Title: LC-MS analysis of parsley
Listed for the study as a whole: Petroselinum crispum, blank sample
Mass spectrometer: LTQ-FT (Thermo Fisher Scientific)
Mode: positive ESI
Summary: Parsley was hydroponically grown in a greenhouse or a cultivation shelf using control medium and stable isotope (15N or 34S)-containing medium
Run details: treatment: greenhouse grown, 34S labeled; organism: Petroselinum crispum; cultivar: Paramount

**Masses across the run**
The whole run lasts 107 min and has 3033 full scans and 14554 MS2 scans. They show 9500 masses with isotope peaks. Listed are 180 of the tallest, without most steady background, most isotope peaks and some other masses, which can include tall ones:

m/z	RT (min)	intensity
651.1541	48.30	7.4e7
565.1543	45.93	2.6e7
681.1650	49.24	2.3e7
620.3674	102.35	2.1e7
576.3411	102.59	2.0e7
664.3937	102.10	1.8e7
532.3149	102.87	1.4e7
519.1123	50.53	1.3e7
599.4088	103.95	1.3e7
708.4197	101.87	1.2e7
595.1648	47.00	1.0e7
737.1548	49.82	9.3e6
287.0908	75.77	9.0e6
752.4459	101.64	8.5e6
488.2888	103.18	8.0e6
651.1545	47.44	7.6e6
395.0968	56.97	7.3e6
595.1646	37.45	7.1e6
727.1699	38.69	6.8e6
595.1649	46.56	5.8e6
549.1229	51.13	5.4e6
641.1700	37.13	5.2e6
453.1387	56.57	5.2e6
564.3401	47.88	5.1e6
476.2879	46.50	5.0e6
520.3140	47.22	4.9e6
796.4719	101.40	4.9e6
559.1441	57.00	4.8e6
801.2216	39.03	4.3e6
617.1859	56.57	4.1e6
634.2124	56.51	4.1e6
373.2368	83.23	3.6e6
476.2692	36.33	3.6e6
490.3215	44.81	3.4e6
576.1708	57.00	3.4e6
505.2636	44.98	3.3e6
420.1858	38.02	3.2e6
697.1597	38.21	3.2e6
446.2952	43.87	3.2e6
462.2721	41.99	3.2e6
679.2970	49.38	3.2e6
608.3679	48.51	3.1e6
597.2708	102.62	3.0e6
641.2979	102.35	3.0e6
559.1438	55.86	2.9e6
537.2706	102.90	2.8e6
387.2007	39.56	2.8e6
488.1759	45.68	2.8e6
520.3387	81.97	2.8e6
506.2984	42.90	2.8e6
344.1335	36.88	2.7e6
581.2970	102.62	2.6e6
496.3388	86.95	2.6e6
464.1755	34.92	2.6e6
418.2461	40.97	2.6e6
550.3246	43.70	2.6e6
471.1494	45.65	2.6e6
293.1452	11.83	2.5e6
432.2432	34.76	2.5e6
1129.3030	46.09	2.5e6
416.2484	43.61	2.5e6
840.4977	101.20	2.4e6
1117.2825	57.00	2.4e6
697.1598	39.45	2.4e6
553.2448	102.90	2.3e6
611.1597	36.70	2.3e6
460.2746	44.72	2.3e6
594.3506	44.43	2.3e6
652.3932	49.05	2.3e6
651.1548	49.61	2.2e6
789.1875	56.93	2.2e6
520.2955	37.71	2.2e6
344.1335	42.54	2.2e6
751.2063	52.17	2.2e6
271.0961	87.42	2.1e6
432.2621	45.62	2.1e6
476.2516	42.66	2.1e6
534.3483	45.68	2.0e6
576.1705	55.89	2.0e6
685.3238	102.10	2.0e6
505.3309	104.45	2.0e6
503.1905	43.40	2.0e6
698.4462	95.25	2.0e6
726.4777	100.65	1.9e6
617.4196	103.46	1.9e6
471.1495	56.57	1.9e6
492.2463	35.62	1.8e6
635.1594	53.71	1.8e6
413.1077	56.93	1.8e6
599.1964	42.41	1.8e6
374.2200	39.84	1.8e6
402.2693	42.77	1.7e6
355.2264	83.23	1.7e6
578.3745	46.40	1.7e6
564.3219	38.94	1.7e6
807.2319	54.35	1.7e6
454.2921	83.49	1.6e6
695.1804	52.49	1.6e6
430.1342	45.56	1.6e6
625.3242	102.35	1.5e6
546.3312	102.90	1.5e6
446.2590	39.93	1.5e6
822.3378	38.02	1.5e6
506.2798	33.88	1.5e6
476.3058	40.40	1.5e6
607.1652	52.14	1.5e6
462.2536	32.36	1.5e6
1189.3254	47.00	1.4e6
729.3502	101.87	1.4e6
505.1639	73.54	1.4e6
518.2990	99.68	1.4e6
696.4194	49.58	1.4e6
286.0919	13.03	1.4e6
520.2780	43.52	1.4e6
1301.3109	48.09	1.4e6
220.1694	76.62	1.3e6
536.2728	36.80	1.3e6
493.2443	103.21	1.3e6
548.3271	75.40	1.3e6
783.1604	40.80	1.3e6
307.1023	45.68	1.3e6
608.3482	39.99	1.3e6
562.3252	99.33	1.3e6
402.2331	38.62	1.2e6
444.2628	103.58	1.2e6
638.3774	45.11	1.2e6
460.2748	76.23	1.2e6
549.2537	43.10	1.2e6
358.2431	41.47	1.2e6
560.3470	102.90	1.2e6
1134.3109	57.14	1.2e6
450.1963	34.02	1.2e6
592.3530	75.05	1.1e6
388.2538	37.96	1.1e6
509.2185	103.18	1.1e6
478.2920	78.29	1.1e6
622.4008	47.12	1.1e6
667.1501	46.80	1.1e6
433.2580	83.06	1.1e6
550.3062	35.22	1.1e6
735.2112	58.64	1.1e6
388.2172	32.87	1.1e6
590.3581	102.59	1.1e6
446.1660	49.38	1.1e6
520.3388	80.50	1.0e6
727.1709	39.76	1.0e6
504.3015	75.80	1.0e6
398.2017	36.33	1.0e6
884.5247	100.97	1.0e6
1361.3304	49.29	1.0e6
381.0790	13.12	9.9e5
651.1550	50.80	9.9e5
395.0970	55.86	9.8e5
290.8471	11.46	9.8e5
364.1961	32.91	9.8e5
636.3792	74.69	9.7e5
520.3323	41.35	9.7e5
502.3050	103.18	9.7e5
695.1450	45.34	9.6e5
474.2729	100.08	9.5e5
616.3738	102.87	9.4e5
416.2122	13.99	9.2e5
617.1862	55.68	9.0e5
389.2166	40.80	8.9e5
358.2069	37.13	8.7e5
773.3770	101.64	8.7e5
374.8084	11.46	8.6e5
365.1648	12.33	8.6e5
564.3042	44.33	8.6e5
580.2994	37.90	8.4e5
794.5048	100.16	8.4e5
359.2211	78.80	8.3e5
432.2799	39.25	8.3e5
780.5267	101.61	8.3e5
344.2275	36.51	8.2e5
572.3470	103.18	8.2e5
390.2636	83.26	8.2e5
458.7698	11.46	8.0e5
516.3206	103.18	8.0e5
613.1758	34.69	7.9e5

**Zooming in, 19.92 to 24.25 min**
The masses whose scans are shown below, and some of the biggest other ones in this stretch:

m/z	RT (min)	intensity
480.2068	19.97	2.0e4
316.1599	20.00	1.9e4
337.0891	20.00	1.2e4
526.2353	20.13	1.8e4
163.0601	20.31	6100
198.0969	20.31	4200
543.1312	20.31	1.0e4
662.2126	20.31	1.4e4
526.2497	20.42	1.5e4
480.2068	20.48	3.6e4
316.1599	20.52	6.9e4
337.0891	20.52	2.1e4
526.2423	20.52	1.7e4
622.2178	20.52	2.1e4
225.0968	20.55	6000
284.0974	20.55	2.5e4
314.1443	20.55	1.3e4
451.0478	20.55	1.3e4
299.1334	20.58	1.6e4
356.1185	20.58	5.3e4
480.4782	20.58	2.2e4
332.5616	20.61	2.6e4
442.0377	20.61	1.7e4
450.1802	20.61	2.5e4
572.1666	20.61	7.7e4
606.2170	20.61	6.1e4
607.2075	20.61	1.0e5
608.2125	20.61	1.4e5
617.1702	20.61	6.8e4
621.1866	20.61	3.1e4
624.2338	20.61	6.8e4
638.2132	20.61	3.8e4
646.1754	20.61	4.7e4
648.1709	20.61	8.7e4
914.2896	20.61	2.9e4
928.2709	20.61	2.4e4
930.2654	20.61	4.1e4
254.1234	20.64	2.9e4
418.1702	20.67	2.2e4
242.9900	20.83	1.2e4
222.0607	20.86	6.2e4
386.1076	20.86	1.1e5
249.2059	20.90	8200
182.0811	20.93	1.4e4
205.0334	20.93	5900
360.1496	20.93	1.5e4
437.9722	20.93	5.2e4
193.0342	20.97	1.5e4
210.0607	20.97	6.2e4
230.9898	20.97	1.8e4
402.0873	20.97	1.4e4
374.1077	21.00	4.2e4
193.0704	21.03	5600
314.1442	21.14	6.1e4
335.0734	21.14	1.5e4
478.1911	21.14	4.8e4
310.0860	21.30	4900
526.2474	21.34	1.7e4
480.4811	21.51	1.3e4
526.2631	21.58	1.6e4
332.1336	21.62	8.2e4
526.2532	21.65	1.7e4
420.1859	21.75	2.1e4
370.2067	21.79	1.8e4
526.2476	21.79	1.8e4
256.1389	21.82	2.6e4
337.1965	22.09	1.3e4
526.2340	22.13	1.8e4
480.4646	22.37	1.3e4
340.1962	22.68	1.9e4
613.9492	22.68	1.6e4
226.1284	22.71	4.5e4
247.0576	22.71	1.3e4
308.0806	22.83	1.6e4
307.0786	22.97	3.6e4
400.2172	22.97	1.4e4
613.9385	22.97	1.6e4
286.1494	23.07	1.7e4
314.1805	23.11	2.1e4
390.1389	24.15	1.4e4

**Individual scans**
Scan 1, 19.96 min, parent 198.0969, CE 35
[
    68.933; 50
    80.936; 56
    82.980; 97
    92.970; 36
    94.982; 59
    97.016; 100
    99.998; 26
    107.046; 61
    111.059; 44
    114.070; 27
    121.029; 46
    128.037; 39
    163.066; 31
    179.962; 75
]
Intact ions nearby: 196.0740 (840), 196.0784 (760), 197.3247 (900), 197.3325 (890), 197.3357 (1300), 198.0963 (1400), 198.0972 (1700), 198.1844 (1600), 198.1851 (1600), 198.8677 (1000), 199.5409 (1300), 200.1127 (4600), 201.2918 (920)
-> Ion formula probably C6H16NO6+. Some main peaks are unassigned, so the spectrum may be mixed. The spectrum may be mixed.

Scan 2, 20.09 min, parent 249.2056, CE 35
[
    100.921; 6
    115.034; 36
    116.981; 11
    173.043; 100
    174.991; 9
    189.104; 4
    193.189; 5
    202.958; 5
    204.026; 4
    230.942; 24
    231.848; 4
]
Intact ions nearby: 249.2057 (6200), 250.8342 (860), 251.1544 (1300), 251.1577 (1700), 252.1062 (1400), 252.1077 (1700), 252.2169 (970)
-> Ion formula C13H29O4+; adduct and structure open. This scan alone may not settle the call. Some main peaks are unassigned, so the spectrum may be mixed.

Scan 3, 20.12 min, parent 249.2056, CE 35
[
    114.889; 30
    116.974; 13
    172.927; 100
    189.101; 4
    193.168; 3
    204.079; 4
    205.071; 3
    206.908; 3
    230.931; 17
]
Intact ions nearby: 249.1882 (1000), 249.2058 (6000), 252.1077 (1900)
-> Ion formula C13H29O4+; adduct and structure open. This scan alone may not settle the call. Some main peaks are unassigned, so the spectrum may be mixed.

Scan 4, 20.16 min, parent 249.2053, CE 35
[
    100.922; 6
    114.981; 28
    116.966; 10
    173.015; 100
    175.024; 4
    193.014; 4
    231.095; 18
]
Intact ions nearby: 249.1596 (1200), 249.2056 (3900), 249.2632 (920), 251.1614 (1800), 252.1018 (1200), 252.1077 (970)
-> Ion formula C13H29O4+; adduct and structure open. This scan alone may not settle the call. Some main peaks are unassigned, so the spectrum may be mixed.

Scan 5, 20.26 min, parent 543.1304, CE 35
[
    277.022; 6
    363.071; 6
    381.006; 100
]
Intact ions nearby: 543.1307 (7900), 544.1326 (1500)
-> Formula candidates: C18H27N2O17+, score 0.49.

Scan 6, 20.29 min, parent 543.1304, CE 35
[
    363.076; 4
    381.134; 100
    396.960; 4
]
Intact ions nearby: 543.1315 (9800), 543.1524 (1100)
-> Formula candidates: C18H27N2O17+, score 0.15.

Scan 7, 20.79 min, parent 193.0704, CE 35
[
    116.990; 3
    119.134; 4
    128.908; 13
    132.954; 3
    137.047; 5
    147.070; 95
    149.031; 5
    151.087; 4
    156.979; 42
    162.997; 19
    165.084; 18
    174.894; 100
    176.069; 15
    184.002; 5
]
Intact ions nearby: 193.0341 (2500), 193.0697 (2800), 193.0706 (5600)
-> Ion formula probably C7H13O6+. This scan alone may not settle the call. Some main peaks are unassigned, so the spectrum may be mixed.

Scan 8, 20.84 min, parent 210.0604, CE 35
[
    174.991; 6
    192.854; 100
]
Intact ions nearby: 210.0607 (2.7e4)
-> Ion formula C6H12NO7+; adduct and structure open. This scan alone may not settle the call. Some main peaks are unassigned, so the spectrum may be mixed.

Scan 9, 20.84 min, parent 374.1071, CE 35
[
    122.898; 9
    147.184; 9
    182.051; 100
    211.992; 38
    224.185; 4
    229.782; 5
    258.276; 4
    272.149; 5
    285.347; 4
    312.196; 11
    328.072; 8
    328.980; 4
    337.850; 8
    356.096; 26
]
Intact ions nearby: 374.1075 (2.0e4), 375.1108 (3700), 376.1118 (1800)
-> Mass differences fit H2O to 356.096.

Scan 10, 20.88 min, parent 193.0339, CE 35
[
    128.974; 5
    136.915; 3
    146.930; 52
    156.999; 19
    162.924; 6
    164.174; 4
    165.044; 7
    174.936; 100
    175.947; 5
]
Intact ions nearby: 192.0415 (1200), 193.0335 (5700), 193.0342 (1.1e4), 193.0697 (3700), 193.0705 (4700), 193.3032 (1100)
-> Ion formula probably C6H9O7+. This ion alone may not settle the call. Some main peaks are unassigned, so the spectrum may be mixed. The spectrum may be mixed.

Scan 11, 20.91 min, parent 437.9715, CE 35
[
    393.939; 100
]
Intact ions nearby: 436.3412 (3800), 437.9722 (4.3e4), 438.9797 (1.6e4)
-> Reads as inorganic or metal-containing ion. This scan alone may not settle the call. Estimated probability 0.78.

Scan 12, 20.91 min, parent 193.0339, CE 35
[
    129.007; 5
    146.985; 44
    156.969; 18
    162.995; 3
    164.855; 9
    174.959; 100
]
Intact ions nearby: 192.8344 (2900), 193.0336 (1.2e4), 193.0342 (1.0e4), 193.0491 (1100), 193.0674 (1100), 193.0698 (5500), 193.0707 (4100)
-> Reads as inorganic or metal-containing ion. Estimated probability 0.65. The spectrum may be mixed.

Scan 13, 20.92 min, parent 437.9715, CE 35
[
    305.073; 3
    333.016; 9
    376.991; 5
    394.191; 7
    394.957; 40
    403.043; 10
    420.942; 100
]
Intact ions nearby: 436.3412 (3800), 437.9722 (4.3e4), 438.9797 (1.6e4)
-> Reads as inorganic or metal-containing ion. This scan alone may not settle the call. Estimated probability 0.78.

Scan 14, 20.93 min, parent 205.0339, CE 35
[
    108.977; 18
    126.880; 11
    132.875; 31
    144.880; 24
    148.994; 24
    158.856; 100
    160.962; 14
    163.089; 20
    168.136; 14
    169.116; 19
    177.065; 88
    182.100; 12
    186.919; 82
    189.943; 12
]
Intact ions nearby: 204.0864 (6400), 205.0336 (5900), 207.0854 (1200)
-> Ion formula probably C7H9O7+. This ion alone may not settle the call. Some main peaks are unassigned, so the spectrum may be mixed.

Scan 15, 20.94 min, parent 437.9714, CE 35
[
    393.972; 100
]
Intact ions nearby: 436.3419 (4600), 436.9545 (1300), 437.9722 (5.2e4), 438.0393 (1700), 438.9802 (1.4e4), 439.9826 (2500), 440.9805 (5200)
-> Reads as inorganic or metal-containing ion. This scan alone may not settle the call. Estimated probability 0.78.

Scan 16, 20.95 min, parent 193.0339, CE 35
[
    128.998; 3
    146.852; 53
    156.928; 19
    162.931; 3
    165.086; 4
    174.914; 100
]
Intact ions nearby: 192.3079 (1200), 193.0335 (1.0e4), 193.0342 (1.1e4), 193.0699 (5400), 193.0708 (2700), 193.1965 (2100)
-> Reads as inorganic or metal-containing ion. Estimated probability 0.65. The spectrum may be mixed.

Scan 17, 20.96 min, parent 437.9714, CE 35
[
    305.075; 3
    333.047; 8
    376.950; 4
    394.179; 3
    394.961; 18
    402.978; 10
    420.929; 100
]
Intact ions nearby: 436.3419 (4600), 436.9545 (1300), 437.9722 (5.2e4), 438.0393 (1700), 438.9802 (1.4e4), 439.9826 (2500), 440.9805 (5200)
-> Reads as inorganic or metal-containing ion. Estimated probability 0.65.

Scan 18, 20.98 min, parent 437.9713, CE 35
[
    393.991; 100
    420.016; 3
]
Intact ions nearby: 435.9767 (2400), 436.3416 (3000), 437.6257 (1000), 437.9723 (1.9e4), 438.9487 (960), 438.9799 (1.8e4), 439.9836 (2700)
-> Reads as inorganic or metal-containing ion. This scan alone may not settle the call. Estimated probability 0.78.

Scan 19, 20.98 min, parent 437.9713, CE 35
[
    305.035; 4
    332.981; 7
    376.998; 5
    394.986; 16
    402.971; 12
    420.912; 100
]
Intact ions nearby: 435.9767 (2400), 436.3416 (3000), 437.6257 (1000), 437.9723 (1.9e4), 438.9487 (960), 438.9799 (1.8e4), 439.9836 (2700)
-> Reads as inorganic or metal-containing ion. Estimated probability 0.80.

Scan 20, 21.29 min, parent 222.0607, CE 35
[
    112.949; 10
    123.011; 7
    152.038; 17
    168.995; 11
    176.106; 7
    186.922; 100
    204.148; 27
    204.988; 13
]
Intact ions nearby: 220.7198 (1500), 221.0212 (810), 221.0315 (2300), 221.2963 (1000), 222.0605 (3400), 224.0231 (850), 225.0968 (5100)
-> Ion formula probably C7H12NO7+. This scan alone may not settle the call. Some main peaks are unassigned, so the spectrum may be mixed.

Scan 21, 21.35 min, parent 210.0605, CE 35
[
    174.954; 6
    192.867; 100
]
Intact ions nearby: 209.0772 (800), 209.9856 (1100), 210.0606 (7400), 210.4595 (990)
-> Ion formula C6H12NO7+; adduct and structure open. This scan alone may not settle the call. Some main peaks are unassigned, so the spectrum may be mixed.

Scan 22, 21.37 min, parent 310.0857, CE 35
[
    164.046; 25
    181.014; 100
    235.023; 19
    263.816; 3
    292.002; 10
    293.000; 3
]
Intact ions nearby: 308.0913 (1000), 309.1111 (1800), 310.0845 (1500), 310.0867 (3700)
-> Formula candidates: C13H16N3O4S+, score 0.50. The first would be C13H15N3O4S as [M+H]+.

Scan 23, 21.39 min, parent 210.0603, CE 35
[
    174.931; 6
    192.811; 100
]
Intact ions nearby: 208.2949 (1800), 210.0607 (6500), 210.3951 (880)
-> Ion formula C6H12NO7+; adduct and structure open. This scan alone may not settle the call. Some main peaks are unassigned, so the spectrum may be mixed.

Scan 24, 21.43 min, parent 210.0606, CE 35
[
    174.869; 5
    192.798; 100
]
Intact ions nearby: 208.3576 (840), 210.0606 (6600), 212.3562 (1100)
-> Ion formula C6H12NO7+; adduct and structure open. This scan alone may not settle the call. Some main peaks are unassigned, so the spectrum may be mixed.

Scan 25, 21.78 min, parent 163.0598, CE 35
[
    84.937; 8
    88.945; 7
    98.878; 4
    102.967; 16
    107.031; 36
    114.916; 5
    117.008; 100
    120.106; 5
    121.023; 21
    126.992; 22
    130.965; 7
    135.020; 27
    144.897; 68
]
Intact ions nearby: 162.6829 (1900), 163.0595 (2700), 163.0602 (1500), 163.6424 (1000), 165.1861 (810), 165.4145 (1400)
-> Ion formula probably C6H11O5+. This scan alone may not settle the call. Some main peaks are unassigned, so the spectrum may be mixed. The spectrum may be mixed.

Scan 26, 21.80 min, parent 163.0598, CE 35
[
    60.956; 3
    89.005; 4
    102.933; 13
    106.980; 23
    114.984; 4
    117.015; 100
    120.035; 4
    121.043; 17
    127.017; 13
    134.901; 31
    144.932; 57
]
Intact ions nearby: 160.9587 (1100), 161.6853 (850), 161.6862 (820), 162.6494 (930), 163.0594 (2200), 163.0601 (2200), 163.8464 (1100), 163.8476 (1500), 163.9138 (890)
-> Ion formula probably C6H11O5+. This scan alone may not settle the call. Some main peaks are unassigned, so the spectrum may be mixed. The spectrum may be mixed.

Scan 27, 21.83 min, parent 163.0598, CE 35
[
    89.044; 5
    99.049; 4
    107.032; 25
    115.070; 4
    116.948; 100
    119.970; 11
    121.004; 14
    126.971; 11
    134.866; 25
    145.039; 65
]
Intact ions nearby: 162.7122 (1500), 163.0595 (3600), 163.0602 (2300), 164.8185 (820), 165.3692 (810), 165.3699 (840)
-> Ion formula probably C6H11O5+. This scan alone may not settle the call. Some main peaks are unassigned, so the spectrum may be mixed. The spectrum may be mixed.

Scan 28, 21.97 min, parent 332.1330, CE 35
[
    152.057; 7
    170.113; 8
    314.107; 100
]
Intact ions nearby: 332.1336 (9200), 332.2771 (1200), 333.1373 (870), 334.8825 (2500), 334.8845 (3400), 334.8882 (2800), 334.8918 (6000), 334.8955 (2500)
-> Ion formula probably C14H22NO8+. This scan alone may not settle the call. Some main peaks are unassigned, so the spectrum may be mixed.

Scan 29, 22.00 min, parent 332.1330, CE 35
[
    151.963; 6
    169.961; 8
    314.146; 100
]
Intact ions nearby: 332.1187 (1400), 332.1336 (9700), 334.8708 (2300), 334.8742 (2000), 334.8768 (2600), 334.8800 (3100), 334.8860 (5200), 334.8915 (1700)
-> Ion formula probably C14H22NO8+. This scan alone may not settle the call. Some main peaks are unassigned, so the spectrum may be mixed.

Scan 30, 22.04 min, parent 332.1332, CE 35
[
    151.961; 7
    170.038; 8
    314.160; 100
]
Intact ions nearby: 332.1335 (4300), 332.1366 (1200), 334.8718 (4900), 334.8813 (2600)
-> Ion formula probably C14H22NO8+. This scan alone may not settle the call. Some main peaks are unassigned, so the spectrum may be mixed.

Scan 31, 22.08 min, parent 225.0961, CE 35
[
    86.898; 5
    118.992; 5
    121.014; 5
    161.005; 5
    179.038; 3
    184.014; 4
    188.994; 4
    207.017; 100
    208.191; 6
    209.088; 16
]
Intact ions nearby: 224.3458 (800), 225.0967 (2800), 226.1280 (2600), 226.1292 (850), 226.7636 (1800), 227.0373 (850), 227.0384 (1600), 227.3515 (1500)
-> Reads as siloxane background ion. This scan alone may not settle the call. Estimated probability 0.93.

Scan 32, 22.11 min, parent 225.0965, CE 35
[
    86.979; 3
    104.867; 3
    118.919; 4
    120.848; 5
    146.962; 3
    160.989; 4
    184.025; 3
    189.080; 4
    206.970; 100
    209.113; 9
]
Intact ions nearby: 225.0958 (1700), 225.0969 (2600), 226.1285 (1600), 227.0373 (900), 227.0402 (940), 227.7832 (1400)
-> Reads as siloxane background ion. This scan alone may not settle the call. Estimated probability 0.93.

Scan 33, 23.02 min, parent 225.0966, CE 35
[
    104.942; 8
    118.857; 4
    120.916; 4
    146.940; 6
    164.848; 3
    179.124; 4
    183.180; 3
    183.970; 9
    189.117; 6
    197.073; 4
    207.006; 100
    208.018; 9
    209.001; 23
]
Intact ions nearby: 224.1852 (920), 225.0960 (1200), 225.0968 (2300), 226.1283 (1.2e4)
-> Reads as siloxane background ion. This scan alone may not settle the call. Estimated probability 0.93.

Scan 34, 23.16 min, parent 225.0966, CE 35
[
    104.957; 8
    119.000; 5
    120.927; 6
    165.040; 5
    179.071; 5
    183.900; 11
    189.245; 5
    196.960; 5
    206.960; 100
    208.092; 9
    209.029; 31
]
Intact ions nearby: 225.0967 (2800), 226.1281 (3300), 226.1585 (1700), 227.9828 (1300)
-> Reads as siloxane background ion. This scan alone may not settle the call. Estimated probability 0.93.

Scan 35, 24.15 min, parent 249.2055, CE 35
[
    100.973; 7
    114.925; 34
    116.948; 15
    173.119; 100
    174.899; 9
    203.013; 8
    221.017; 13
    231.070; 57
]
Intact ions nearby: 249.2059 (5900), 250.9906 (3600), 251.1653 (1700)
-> Ion formula C13H29O4+; adduct and structure open. This scan alone may not settle the call. Some main peaks are unassigned, so the spectrum may be mixed.

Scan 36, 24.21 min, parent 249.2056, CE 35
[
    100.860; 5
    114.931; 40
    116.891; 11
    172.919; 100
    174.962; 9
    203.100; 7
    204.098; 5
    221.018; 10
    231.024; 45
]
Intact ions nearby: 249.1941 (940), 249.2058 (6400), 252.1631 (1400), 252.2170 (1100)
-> Ion formula C13H29O4+; adduct and structure open. This scan alone may not settle the call. Some main peaks are unassigned, so the spectrum may be mixed.

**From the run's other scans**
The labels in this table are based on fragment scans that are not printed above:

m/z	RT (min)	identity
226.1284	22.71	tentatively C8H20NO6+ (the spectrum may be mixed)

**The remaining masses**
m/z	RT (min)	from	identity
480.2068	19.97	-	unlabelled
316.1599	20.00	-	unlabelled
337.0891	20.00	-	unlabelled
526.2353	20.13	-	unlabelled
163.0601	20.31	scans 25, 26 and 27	tentatively C6H11O5+ (the spectrum may be mixed)
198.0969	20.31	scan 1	tentatively C6H16NO6+ (the spectrum may be mixed)
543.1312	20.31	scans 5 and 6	unlabelled
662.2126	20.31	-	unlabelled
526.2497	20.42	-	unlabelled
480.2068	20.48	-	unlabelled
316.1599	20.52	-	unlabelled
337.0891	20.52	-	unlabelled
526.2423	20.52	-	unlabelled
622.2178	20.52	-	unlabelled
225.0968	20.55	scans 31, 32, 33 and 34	probably a siloxane background ion
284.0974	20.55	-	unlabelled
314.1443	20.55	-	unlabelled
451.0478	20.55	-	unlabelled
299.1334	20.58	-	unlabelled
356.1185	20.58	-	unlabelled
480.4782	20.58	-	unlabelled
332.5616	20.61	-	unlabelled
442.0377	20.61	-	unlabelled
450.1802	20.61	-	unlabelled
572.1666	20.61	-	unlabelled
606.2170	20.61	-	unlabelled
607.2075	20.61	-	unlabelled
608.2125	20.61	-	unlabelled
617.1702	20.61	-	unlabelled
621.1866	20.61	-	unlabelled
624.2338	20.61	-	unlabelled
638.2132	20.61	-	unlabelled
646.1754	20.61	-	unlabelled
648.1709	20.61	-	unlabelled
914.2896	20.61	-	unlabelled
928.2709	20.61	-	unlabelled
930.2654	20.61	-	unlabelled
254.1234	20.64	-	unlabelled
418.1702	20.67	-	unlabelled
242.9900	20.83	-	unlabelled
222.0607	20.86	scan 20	tentatively C7H12NO7+ (the spectrum may be mixed)
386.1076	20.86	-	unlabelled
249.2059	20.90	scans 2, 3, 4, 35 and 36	probably C13H29O4+ (the spectrum may be mixed)
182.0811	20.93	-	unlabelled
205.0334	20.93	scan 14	tentatively C7H9O7+ (the spectrum may be mixed)
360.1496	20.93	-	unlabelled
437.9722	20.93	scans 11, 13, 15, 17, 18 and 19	probably an inorganic or metal-containing ion
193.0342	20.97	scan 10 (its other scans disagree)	tentatively C6H9O7+ (the spectrum may be mixed)
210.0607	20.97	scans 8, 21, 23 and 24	probably C6H12NO7+ (the spectrum may be mixed), which with 230.9898 and 402.0873 fits [M+NH4]+ of C6H8O7
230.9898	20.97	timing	probably [M+K]+ of the molecule that gives 210.0607 (C6H8O7)
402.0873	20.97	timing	probably [2M+NH4]+ of the molecule that gives 210.0607 (C6H8O7)
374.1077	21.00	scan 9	unlabelled
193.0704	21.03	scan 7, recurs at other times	tentatively C7H13O6+ (the spectrum may be mixed) (perhaps background, or a peak's tail)
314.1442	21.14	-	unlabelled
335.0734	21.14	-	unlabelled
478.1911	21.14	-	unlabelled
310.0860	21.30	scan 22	unlabelled
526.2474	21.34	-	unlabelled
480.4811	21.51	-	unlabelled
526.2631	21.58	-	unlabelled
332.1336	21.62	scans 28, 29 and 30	tentatively C14H22NO8+ (the spectrum may be mixed)
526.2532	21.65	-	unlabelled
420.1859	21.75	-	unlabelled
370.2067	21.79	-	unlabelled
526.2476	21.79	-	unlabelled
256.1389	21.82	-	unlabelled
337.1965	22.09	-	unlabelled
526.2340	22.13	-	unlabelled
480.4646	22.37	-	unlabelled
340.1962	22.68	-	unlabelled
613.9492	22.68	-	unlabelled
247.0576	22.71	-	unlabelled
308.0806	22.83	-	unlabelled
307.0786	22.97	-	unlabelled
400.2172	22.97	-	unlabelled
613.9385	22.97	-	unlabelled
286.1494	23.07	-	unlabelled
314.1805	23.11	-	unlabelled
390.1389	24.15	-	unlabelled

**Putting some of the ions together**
- At 20.97 min, 3 masses probably come from one molecule, C6H8O7: 210.0607 [M+NH4]+, 230.9898 [M+K]+ and 402.0873 [2M+NH4]+.